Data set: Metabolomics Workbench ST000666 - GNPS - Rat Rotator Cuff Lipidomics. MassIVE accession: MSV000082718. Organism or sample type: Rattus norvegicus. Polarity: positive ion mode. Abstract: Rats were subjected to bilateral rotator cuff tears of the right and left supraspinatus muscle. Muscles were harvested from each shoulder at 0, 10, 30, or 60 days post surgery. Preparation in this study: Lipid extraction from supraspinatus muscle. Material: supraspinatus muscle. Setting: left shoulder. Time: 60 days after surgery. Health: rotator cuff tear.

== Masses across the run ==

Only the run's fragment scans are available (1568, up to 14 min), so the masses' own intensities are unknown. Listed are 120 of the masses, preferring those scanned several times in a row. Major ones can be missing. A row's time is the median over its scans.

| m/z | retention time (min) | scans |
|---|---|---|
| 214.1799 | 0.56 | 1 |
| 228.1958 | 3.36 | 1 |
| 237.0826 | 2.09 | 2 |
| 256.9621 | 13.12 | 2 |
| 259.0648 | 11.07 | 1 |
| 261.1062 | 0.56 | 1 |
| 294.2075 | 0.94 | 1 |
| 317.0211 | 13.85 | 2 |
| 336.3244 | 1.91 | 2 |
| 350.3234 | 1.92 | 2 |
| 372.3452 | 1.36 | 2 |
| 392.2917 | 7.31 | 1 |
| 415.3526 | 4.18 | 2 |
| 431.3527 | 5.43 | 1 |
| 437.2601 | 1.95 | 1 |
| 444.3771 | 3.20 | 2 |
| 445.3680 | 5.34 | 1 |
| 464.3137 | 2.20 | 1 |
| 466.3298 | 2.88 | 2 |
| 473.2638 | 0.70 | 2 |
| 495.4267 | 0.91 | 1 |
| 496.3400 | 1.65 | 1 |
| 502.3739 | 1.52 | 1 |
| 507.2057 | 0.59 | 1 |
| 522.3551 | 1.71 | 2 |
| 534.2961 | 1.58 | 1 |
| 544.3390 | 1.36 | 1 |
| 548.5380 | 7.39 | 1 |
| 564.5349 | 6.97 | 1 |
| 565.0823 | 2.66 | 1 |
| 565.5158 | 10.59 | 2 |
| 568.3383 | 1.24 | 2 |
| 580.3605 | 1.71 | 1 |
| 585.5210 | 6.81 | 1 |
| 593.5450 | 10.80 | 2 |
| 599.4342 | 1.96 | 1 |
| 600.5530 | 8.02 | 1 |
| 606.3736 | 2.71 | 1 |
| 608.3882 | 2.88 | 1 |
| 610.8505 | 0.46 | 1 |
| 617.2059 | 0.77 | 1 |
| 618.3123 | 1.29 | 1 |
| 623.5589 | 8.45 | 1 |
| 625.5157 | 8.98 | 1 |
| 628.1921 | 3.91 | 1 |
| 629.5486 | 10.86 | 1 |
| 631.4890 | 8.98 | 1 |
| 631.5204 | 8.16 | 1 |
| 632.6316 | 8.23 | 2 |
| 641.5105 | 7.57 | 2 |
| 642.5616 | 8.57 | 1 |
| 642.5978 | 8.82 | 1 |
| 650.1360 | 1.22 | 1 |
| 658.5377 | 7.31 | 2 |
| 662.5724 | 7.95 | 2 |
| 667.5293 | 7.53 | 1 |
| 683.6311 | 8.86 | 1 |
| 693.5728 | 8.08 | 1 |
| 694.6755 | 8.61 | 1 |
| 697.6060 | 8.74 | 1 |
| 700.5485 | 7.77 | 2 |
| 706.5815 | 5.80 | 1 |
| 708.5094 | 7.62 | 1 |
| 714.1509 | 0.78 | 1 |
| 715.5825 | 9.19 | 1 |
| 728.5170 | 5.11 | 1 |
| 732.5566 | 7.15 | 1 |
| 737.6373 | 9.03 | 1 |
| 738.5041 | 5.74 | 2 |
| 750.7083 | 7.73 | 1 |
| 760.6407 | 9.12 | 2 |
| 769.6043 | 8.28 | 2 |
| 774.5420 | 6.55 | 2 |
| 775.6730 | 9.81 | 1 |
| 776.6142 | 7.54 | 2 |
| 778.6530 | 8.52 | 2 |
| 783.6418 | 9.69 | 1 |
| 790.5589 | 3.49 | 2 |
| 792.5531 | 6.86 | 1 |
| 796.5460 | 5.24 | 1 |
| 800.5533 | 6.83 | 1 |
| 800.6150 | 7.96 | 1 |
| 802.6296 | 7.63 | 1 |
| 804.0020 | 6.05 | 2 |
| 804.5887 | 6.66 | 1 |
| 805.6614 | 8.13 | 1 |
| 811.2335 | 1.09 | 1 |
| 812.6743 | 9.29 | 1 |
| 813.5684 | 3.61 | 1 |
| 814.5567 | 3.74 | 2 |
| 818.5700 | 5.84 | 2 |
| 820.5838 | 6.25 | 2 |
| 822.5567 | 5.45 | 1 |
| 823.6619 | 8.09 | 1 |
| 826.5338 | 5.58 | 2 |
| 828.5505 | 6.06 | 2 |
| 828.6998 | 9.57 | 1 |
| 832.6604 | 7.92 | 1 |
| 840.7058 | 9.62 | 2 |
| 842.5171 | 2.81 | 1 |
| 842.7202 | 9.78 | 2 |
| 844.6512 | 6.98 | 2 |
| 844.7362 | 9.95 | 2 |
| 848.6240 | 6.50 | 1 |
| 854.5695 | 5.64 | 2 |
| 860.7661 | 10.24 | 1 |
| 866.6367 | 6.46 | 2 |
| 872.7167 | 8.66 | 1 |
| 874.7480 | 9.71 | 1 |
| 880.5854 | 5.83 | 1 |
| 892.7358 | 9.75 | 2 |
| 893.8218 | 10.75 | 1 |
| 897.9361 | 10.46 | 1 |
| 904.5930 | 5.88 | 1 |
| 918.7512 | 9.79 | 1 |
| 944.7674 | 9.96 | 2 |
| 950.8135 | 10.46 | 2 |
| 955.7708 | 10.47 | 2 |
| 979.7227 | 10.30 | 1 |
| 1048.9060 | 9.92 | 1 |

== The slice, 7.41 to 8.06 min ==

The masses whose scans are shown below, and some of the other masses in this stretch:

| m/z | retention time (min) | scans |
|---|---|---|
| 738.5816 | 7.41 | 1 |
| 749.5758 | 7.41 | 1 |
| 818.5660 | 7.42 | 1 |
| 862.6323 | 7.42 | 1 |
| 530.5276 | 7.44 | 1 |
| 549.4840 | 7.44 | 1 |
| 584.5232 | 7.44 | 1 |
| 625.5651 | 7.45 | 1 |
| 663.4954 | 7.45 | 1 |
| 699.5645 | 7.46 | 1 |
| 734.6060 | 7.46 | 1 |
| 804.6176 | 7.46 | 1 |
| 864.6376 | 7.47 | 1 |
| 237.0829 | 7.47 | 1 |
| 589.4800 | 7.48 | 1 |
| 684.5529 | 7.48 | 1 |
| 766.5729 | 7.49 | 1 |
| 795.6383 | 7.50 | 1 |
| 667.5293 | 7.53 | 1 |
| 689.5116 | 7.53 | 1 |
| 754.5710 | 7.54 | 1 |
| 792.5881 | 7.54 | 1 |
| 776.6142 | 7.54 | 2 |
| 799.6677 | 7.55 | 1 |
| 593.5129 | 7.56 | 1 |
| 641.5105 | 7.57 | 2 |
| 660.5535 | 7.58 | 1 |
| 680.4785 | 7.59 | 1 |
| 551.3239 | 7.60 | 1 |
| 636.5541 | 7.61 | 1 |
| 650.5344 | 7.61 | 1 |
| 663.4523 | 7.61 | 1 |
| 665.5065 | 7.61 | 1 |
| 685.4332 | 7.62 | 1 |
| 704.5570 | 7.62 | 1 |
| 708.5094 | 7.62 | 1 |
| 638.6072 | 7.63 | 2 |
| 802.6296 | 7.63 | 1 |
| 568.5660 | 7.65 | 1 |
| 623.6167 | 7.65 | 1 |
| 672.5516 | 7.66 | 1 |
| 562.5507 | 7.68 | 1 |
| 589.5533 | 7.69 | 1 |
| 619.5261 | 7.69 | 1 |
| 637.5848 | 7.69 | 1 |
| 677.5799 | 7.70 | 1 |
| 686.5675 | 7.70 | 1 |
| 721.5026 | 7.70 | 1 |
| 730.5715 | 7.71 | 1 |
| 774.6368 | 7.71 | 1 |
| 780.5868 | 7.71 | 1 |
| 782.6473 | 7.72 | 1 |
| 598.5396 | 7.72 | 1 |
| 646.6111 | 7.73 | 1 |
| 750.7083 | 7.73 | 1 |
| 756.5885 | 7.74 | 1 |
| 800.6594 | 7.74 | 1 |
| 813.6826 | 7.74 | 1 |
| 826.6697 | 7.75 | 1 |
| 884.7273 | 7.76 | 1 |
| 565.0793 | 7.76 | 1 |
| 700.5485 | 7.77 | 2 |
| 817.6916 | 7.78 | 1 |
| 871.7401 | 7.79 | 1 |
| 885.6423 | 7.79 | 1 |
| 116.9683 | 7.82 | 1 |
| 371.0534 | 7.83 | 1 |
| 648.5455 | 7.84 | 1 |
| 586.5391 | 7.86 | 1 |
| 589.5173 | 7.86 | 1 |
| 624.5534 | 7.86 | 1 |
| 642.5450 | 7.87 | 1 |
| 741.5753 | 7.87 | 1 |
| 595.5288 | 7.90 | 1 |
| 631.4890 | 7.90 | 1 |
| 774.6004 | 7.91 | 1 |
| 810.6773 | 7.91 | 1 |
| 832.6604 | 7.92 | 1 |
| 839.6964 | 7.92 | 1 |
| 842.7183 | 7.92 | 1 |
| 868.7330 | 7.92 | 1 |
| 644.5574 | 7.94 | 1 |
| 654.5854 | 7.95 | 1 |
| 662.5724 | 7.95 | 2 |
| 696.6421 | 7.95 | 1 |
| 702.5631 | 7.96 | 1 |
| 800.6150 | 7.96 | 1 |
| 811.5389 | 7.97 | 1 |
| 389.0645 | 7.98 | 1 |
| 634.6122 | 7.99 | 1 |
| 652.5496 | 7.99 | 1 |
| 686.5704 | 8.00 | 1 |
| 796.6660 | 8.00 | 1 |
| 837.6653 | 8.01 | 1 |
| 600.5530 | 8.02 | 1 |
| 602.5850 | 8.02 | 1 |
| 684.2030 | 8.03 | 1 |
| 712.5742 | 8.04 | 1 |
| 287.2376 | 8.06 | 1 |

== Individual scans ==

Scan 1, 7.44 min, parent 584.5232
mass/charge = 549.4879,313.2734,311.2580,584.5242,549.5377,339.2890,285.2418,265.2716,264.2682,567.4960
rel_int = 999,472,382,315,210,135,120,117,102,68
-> DG 16:0_16:1, C35H66O5, [M+NH4]+; diacylglycerol by its class-specific fragments.
Assigned peaks:
264.2682 C18H34N+
285.2418 C17H33O3+
311.2580 C19H35O3+
313.2734 C19H37O3+
339.2890 C21H39O3+
549.4879 C35H65O4+ loss of H2O + NH3
567.4960 C35H67O5+ loss of NH3
584.5242 precursor

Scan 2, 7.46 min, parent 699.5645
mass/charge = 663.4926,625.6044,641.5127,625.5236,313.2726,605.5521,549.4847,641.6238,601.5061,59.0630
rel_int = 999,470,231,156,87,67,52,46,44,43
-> Best ion formula, uncertain: C43H75N2O5+. Another ion of the same compound would help confirm this. Much of the strong signal is not assigned to this ion.

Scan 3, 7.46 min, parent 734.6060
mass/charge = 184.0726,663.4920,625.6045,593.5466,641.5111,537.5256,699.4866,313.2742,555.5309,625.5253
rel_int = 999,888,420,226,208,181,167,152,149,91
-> Level 3: PC O-33:0 | C41H84NO7P | [M+H]+. Sum composition; the individual chains are not resolved.
Assigned peaks:
184.0726 C5H15NO4P+
313.2742 C19H37O3+
537.5256 C35H69O3+

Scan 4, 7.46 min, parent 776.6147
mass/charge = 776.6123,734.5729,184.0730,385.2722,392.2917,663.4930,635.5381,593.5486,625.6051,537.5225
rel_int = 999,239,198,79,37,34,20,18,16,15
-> Lipid: PC 35:0 (C43H86NO8P, [M+H]+). Only the total of carbons and double bonds is known.
Assigned peaks:
184.0730 C5H15NO4P+
392.2917 C20H43NO4P+
537.5225 C35H69O3+
593.5486 C38H73O4+
635.5381 C36H76O6P+
734.5729 C40H81NO8P+ loss of C3H6
776.6123 precursor

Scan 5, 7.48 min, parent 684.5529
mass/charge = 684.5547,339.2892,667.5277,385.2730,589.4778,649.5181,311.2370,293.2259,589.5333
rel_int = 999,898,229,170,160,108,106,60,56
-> DG 18:1_22:6, C43H70O5, [M+NH4]+; diacylglycerol by its class-specific fragments.
Assigned peaks:
293.2259 C22H29+
311.2370 C22H31O+
339.2892 C21H39O3+
385.2730 C25H37O3+
589.5333 C42H69O+ loss of CH5NO4
649.5181 C43H69O4+ loss of H2O + NH3
667.5277 C43H71O5+ loss of NH3
684.5547 precursor

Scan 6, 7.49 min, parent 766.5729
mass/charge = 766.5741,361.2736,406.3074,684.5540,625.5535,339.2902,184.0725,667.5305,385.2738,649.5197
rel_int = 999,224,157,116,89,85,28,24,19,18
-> The ion is C44H81NO7P+. Confidence 0.98. Class: Glycerophospholipids.
Assigned peaks:
339.2902 C21H39O3+
361.2736 C23H37O3+
406.3074 C21H45NO4P+
625.5535 C42H73O3+
766.5741 precursor

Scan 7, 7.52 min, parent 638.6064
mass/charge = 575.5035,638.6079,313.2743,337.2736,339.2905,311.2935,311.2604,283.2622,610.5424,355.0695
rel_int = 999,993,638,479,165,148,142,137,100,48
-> Best ion formula, uncertain: C40H80NO4+. Confidence 0.64.
Assigned peaks:
283.2622 C18H35O2+
311.2935 C20H39O2+
313.2743 C19H37O3+
337.2736 C21H37O3+
339.2905 C21H39O3+
638.6079 precursor

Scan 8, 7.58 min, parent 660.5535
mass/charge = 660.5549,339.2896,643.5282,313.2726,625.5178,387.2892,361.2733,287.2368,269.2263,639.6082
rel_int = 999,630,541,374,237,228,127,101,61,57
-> Fragments are those of a diacylglycerol. Mass fits DG 38:5, C41H70O5, as [M+NH4]+.
Assigned peaks:
269.2263 C20H29+
287.2368 C20H31O+
313.2726 C19H37O3+
339.2896 C21H39O3+
361.2733 C23H37O3+
387.2892 C25H39O3+
625.5178 C41H69O4+ loss of H2O + NH3
643.5282 C41H71O5+ loss of NH3
660.5549 precursor

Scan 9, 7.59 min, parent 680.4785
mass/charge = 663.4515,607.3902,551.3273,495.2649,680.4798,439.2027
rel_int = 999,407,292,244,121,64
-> Likely Tris(2,4-di-tert-butylphenyl)phosphate, CC(C)(C)c1ccc(OP(=O)(Oc2ccc(C(C)(C)C)cc2C(C)(C)C)Oc2ccc(C(C)(C)C)cc2C(C)(C)C)c(C(C)(C)C)c1 (C42H63O4P, [M+NH4]+). Confidence 0.73. Class: Organic phosphoric acids and derivatives.
Structure candidates for C42H63O4P [M+NH4]+, most likely first:
Tris(2,4-di-tert-butylphenyl)phosphate, CC(C)(C)c1ccc(OP(=O)(Oc2ccc(C(C)(C)C)cc2C(C)(C)C)Oc2ccc(C(C)(C)C)cc2C(C)(C)C)c(C(C)(C)C)c1, p=0.73
tris(3,5-ditert-butylphenyl) phosphate, CC(C)(C)c1cc(OP(=O)(Oc2cc(C(C)(C)C)cc(C(C)(C)C)c2)Oc2cc(C(C)(C)C)cc(C(C)(C)C)c2)cc(C(C)(C)C)c1, p=0.04
none of these, p=0.23
Assigned peaks:
439.2027 C26H32O4P+
495.2649 C30H40O4P+
551.3273 C34H48O4P+
607.3902 C38H56O4P+ loss of C4H11N
663.4515 C42H64O4P+ loss of NH3
680.4798 precursor

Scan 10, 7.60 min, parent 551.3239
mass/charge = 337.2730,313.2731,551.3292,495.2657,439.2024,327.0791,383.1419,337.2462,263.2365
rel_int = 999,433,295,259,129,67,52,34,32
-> Best ion formula, uncertain: C34H48O4P+. A better scan would help confirm this.

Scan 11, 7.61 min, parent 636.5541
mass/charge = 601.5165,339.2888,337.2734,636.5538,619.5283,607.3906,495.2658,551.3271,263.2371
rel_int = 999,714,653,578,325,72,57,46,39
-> DG 18:1_18:2, C39H70O5, [M+NH4]+; diacylglycerol by its class-specific fragments.
Assigned peaks:
337.2734 C21H37O3+
339.2888 C21H39O3+
601.5165 C39H69O4+ loss of H2O + NH3
619.5283 C39H71O5+ loss of NH3
636.5538 precursor

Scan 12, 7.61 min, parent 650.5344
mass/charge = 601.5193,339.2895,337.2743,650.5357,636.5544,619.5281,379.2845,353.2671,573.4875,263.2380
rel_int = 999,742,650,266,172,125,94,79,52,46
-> Best ion formula, uncertain: C39H72NO6+. Confidence 0.56.
Assigned peaks:
263.2380 C18H31O+
337.2743 C21H37O3+
339.2895 C21H39O3+
379.2845 C23H39O4+
573.4875 C37H65O4+ loss of C2H7NO2
650.5357 precursor

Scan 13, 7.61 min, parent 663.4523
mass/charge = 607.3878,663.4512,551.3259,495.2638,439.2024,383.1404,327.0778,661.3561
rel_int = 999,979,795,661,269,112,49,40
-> Appears at about the same time as scan 9, and together they fit one molecule, C42H63O4P, as [M+NH4]+ there and [M+H]+ here. The ion is then C42H64O4P+.

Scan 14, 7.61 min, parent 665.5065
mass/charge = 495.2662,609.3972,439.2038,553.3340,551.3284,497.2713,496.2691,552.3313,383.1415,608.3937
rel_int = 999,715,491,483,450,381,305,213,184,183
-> Appears at about the same time as scan 8, and the two masses fit one molecule, C41H70O5, as [M+NH4]+ there and [M+Na]+ here. That would make the ion C41H70NaO5+.

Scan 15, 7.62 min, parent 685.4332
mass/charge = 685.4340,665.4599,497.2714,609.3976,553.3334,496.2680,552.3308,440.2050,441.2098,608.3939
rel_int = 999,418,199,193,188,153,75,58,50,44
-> Elutes with scan 9, and together they fit one molecule, C42H63O4P, as [M+NH4]+ there and [M+Na]+ here. The ion is then C42H63NaO4P+.

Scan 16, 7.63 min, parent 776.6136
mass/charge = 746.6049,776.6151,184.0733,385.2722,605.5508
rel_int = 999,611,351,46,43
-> Tentatively the lipid PC 35:0 (C43H86NO8P, [M+H]+). A better scan would help confirm this. Confidence 0.65.
Assigned peaks:
184.0733 C5H15NO4P+
605.5508 C39H73O4+
746.6049 C42H85NO7P+ loss of CH2O
776.6151 precursor

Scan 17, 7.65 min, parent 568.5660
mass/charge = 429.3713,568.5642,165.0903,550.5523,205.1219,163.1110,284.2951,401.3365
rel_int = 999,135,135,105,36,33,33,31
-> Best ion formula, uncertain: C36H74NO3+. Much of the strong signal is not assigned to this ion.

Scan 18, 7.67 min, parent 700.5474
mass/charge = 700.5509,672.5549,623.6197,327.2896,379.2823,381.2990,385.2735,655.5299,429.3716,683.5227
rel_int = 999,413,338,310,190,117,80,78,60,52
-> Precursor loses NH3 to 683.5227, CO to 672.5549, CH3NO to 655.5299. Formula: undetermined. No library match.

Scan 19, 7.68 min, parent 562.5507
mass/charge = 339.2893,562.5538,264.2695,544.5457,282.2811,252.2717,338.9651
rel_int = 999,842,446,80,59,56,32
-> The ion is C37H72NO2+.

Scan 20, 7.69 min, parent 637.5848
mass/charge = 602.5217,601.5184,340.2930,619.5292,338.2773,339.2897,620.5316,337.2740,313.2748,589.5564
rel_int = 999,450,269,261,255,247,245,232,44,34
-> Best ion formula, uncertain: C39H77N2O4+. Much of the strong signal is not assigned to this ion.

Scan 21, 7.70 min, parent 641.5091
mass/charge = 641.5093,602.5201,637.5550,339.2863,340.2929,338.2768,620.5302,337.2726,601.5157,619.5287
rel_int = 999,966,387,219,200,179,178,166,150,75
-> Elutes with scan 11, and the two masses fit one molecule, C39H70O5, as [M+NH4]+ there and [M+Na]+ here. So this ion is probably C39H70NaO5+.

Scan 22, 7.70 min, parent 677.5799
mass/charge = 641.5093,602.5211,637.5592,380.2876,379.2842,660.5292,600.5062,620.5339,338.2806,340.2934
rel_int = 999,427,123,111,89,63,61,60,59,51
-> Reads as inorganic or metal-containing ion. Confidence 0.80.

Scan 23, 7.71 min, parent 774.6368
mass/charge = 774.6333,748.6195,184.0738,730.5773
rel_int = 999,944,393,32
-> Likely the lipid PC O-36:1 (C44H88NO7P, [M+H]+). Confidence 0.78.
Assigned peaks:
184.0738 C5H15NO4P+
748.6195 C42H87NO7P+ loss of C2H2
774.6333 precursor

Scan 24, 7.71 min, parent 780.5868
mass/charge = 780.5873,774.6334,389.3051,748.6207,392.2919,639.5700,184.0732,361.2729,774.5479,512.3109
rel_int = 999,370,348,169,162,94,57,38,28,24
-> The ion is C45H83NO7P+. Confidence 0.99. Class: Glycerophospholipids.
Assigned peaks:
184.0732 C5H15NO4P+
361.2729 C23H37O3+
389.3051 C25H41O3+
392.2919 C20H43NO4P+
639.5700 C43H75O3+
780.5873 precursor

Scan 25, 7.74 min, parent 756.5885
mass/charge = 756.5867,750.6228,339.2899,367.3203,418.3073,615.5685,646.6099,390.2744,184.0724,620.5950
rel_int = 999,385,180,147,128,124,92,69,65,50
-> The ion is C43H83NO7P+. Confidence 0.93. Class: Glycerophospholipids.
Assigned peaks:
339.2899 C21H39O3+
367.3203 C23H43O3+
418.3073 C22H45NO4P+
615.5685 C41H75O3+
620.5950 C40H78NO3+
756.5867 precursor

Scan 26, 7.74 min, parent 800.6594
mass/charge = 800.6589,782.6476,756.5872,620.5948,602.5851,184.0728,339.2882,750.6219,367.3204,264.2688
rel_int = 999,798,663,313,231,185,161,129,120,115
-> Likely the lipid HexCer 40:1;O3 (C46H89NO9, [M+H]+). Confidence 0.89.
Assigned peaks:
264.2688 C18H34N+
339.2882 C21H39O3+
367.3204 C23H43O3+
602.5851 C40H76NO2+
750.6219 C45H84NO7+
782.6476 C46H88NO8+ loss of H2O
800.6589 precursor

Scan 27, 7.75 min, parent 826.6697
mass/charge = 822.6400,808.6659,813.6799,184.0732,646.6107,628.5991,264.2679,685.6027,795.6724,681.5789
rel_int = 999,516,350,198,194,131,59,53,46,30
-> Precursor loses H2O to 808.6659, C6H12O6 to 646.6107. Formula: undetermined. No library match.

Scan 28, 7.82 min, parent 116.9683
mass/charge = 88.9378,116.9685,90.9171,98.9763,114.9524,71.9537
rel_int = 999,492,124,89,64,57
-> Reads as inorganic or metal-containing ion. Confidence 0.80.

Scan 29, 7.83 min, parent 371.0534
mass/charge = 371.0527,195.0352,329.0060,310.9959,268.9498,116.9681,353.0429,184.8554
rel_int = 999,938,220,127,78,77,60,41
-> Reads as metal adduct ion. Confidence 0.78.

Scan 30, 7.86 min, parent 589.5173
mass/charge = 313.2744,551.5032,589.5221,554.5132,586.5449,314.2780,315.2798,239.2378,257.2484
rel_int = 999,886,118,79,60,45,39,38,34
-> Formula candidates: C38H69O4+, score 0.77. If right, neutral C38H68O4, [M+H]+. If C38H69O4+: fragment formulas: 551.5032 C35H67O4+, 313.2744 C19H37O3+. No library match.

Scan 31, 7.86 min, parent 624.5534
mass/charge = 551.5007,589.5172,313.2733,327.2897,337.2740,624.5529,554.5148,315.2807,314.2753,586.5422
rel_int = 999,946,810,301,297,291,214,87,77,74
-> The ion is C38H74NO5+. Confidence 0.99.
Assigned peaks:
313.2733 C19H37O3+
327.2897 C20H39O3+
337.2740 C21H37O3+
554.5148 C34H68NO4+ loss of C4H6O
586.5422 C35H72NO5+ loss of C3H2
589.5172 C38H69O4+ loss of H2O + NH3
624.5529 precursor

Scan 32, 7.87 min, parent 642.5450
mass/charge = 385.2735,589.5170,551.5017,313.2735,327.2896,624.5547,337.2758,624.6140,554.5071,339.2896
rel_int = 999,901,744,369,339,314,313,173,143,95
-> Formula candidates: C41H72NO4+, score 0.80. If right, neutral C41H68O4, [M+NH4]+. If C41H72NO4+: peaks explained: 589.5170 C38H69O4+, 551.5017 C35H67O4+, 385.2735 C25H37O3+, 339.2896 C21H39O3+, 337.2758 C21H37O3+, 327.2896 C20H39O3+, 313.2735 C19H37O3+. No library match.

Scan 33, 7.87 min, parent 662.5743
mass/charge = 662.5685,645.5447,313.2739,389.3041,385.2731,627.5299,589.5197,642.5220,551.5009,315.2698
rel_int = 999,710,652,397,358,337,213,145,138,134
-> Ion C41H76NO5+, likely [M+NH4]+ of C41H72O5; structure open. Confidence 0.94. Class: Glycerolipids.
Assigned peaks:
313.2739 C19H37O3+
315.2698 C22H35O+
389.3041 C25H41O3+
589.5197 C38H69O4+ loss of C3H7NO
645.5447 C41H73O5+ loss of NH3
662.5685 precursor

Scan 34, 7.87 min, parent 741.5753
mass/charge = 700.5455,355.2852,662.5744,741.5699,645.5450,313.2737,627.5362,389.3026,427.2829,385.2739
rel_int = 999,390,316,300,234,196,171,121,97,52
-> Best ion formula, uncertain: C45H77N2O6+. Another ion of the same compound would help confirm this.

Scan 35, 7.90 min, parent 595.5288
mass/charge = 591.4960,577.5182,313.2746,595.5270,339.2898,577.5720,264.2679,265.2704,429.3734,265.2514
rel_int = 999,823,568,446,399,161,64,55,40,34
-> Best ion formula, uncertain: C37H71O5+. Another ion of the same compound would help confirm this. Confidence 0.70.
Assigned peaks:
313.2746 C19H37O3+
339.2898 C21H39O3+
577.5182 C37H69O4+ loss of H2O
595.5270 precursor

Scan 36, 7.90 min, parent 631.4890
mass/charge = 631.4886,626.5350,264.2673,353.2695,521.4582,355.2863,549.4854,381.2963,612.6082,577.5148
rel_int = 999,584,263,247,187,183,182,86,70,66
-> The ion is C37H68NaO6+. Confidence 0.96. Class: Glycerolipids. Another ion of the same compound would help confirm this.
Assigned peaks:
353.2695 C21H37O4+
355.2863 C21H39O4+
381.2963 C21H42NaO4+
521.4582 C33H61O4+
631.4886 precursor

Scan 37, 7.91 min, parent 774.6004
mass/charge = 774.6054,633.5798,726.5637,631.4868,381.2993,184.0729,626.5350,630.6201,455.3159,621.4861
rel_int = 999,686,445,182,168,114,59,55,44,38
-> Best ion formula, uncertain: C43H85NO8P+. Confidence 0.76. Class: Glycerophospholipids.
Assigned peaks:
184.0729 C5H15NO4P+
381.2993 C23H41O4+
621.4861 C34H70O7P+
630.6201 C42H80NO2+
633.5798 C41H77O4+
774.6054 precursor

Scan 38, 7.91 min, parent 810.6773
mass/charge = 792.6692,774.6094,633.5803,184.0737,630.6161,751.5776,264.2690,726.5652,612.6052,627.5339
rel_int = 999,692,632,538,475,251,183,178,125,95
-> Precursor loses H2O to 792.6692, C6H12O6 to 630.6161. Formula: undetermined. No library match.

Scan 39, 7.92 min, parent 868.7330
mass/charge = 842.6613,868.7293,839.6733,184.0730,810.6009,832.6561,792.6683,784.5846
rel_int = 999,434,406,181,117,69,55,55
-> Best ion formula, uncertain: C55H98NO6+. A better scan would help confirm this. Much of the strong signal is not assigned to this ion.

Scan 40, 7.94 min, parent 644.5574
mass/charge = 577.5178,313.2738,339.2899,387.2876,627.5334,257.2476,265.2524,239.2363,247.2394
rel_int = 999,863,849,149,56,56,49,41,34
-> Best ion formula, uncertain: C41H74NO4+.
Assigned peaks:
239.2363 C16H31O+
257.2476 C16H33O2+
265.2524 C18H33O+
313.2738 C19H37O3+
339.2899 C21H39O3+
577.5178 C37H69O4+ loss of C4H5N
627.5334 C41H71O4+ loss of NH3

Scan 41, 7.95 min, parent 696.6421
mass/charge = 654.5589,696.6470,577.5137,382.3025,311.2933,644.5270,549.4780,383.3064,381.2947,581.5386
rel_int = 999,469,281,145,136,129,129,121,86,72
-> Reads as inorganic or metal-containing ion. A better scan would help confirm this. Confidence 0.58.

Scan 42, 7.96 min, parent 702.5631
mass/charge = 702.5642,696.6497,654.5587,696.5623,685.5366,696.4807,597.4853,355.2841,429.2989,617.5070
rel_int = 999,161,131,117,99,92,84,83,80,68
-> Best ion formula, uncertain: C43H76NO6+. A better scan would help confirm this.

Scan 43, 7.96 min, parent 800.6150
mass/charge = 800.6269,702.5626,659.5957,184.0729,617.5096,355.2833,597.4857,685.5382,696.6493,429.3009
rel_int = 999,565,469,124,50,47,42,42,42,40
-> Best ion formula, uncertain: C45H87NO8P+. Confidence 0.80. Class: Glycerophospholipids.
Assigned peaks:
184.0729 C5H15NO4P+
355.2833 C21H39O4+
429.3009 C27H41O4+
597.4857 C32H70O7P+
659.5957 C43H79O4+
696.6493 C43H86NO5+
702.5626 C43H77NO4P+
800.6269 precursor

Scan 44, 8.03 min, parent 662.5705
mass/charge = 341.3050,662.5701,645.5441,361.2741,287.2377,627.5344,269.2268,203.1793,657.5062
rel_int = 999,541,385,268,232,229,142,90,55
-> The fragments point to diacylglycerol: DG 18:0_20:4, C41H72O5, [M+NH4]+.
Assigned peaks:
203.1793 C15H23+
269.2268 C20H29+
287.2377 C20H31O+
341.3050 C21H41O3+
361.2741 C23H37O3+
627.5344 C41H71O4+ loss of H2O + NH3
645.5441 C41H73O5+ loss of NH3
662.5701 precursor

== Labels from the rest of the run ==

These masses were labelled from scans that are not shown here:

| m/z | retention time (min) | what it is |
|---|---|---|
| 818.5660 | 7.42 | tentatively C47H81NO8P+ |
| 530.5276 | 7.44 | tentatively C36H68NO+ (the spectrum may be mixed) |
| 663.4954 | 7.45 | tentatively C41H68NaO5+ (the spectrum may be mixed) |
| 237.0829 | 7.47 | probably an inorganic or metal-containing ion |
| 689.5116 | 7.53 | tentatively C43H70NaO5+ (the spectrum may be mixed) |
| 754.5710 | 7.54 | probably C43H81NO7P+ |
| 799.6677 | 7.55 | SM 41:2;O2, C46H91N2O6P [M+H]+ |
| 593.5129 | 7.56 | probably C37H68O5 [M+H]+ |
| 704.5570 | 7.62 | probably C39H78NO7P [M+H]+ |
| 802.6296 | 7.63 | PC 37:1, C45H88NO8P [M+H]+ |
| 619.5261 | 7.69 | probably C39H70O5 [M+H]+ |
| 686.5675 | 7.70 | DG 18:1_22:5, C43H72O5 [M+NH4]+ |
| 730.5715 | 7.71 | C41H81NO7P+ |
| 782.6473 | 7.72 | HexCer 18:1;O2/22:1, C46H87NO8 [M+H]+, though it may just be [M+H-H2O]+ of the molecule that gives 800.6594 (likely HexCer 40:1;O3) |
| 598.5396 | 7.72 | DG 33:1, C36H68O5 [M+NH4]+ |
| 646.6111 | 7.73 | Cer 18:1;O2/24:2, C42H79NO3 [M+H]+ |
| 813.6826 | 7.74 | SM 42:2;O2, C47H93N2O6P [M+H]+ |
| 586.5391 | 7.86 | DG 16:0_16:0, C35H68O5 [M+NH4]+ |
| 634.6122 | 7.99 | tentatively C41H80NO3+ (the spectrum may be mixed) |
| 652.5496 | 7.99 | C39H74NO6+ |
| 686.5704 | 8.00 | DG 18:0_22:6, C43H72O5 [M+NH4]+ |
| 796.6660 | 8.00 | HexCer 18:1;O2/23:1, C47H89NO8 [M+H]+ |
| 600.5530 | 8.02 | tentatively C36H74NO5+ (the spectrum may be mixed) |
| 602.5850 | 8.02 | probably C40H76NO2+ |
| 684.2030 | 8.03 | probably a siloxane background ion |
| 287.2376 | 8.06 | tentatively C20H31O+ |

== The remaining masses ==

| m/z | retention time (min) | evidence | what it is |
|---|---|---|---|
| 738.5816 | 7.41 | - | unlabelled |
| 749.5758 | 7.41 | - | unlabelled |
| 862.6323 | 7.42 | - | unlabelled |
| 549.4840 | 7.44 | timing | probably [M+H-H2O]+ of the molecule that gives 584.5232 (DG 16:0_16:1) |
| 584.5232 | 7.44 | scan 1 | DG 16:0_16:1, C35H66O5 [M+NH4]+ |
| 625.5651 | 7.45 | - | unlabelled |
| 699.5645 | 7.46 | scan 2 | tentatively C43H75N2O5+ (the spectrum may be mixed) |
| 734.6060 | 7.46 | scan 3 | PC O-33:0, C41H84NO7P [M+H]+ |
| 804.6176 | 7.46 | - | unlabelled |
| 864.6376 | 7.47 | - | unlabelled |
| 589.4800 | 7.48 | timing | probably [M+Na]+ of the molecule that gives 584.5232 (DG 16:0_16:1) |
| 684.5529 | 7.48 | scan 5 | DG 18:1_22:6, C43H70O5 [M+NH4]+ |
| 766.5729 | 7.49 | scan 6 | C44H81NO7P+ |
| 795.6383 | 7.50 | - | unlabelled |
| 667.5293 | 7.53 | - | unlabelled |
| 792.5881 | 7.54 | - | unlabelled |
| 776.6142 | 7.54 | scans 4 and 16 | PC 35:0, C43H86NO8P [M+H]+ |
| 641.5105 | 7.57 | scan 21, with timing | probably [M+Na]+ of the molecule that gives 636.5541 (DG 18:1_18:2) |
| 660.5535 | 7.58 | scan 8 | DG 38:5, C41H70O5 [M+NH4]+ |
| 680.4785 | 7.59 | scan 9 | likely Tris(2,4-di-tert-butylphenyl)phosphate, C42H63O4P [M+NH4]+, usually a lab contaminant |
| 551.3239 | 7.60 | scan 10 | tentatively C34H48O4P+ |
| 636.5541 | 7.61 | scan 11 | DG 18:1_18:2, C39H70O5 [M+NH4]+ |
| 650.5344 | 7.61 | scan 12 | tentatively C39H72NO6+ |
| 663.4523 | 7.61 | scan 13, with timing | probably [M+H]+ of the molecule that gives 680.4785 (likely Tris(2,4-di-tert-butylphenyl)phosphate), usually a lab contaminant |
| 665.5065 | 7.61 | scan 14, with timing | probably [M+Na]+ of the molecule that gives 660.5535 (DG 38:5) |
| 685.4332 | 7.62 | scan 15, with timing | probably [M+Na]+ of the molecule that gives 680.4785 (likely Tris(2,4-di-tert-butylphenyl)phosphate), usually a lab contaminant |
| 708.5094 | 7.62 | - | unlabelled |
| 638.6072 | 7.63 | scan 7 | tentatively C40H80NO4+ |
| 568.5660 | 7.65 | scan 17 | tentatively C36H74NO3+ (the spectrum may be mixed) |
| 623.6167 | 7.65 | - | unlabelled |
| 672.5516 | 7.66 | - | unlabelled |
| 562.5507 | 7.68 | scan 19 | probably C37H72NO2+ |
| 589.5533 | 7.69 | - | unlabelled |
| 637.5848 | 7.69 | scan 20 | tentatively C39H77N2O4+ (the spectrum may be mixed) |
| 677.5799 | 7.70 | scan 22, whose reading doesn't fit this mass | unlabelled |
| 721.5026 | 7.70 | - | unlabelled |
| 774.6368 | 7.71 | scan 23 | likely PC O-36:1, C44H88NO7P [M+H]+ |
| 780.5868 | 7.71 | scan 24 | C45H83NO7P+ |
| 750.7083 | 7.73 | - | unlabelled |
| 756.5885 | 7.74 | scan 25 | C43H83NO7P+ |
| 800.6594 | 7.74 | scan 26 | likely HexCer 40:1;O3, C46H89NO9 [M+H]+ |
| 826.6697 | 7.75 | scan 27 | unlabelled |
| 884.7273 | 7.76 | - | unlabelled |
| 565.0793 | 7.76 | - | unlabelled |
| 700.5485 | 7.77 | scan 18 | unlabelled |
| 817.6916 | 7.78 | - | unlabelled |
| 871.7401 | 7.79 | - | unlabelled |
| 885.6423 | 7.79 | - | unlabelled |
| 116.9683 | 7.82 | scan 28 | probably an inorganic or metal-containing ion |
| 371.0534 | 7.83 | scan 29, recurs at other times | probably a metal adduct ion (perhaps background, or a peak's tail) |
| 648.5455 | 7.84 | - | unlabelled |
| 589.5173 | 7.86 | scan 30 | unlabelled |
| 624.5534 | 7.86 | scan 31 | C38H74NO5+ |
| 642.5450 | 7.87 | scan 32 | unlabelled |
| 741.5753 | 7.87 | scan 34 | tentatively C45H77N2O6+ |
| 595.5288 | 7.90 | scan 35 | tentatively C37H71O5+ |
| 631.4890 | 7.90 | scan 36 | probably C37H68NaO6+ |
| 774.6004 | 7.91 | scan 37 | tentatively C43H85NO8P+ |
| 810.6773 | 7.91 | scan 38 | unlabelled |
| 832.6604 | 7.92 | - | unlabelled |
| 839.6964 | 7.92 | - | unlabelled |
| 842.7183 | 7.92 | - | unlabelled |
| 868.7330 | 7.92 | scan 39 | tentatively C55H98NO6+ (the spectrum may be mixed) |
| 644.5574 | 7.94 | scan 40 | tentatively C41H74NO4+ |
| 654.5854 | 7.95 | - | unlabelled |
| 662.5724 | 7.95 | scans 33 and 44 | DG 18:0_20:4, C41H72O5 [M+NH4]+ |
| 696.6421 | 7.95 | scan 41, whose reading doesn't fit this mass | unlabelled |
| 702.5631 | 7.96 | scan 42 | tentatively C43H76NO6+ |
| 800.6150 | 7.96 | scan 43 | tentatively C45H87NO8P+ |
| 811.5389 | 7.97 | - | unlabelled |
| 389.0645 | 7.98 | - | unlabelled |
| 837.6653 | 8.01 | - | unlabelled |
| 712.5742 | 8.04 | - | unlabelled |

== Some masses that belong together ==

- At 7.44 min, 3 masses probably come from one molecule, DG 16:0_16:1 (C35H66O5): 584.5232 [M+NH4]+, 589.4800 [M+Na]+ and 549.4840 [M+H-H2O]+.
- At 7.58 min, 2 masses probably come from one molecule, DG 38:5 (C41H70O5): 660.5535 [M+NH4]+ and 665.5065 [M+Na]+.
- At 7.59 min, 3 masses probably come from one molecule, likely Tris(2,4-di-tert-butylphenyl)phosphate (C42H63O4P), usually a lab contaminant: 680.4785 [M+NH4]+, 663.4523 [M+H]+ and 685.4332 [M+Na]+.
- At 7.61 min, 2 masses probably come from one molecule, DG 18:1_18:2 (C39H70O5): 636.5541 [M+NH4]+ and 641.5105 [M+Na]+.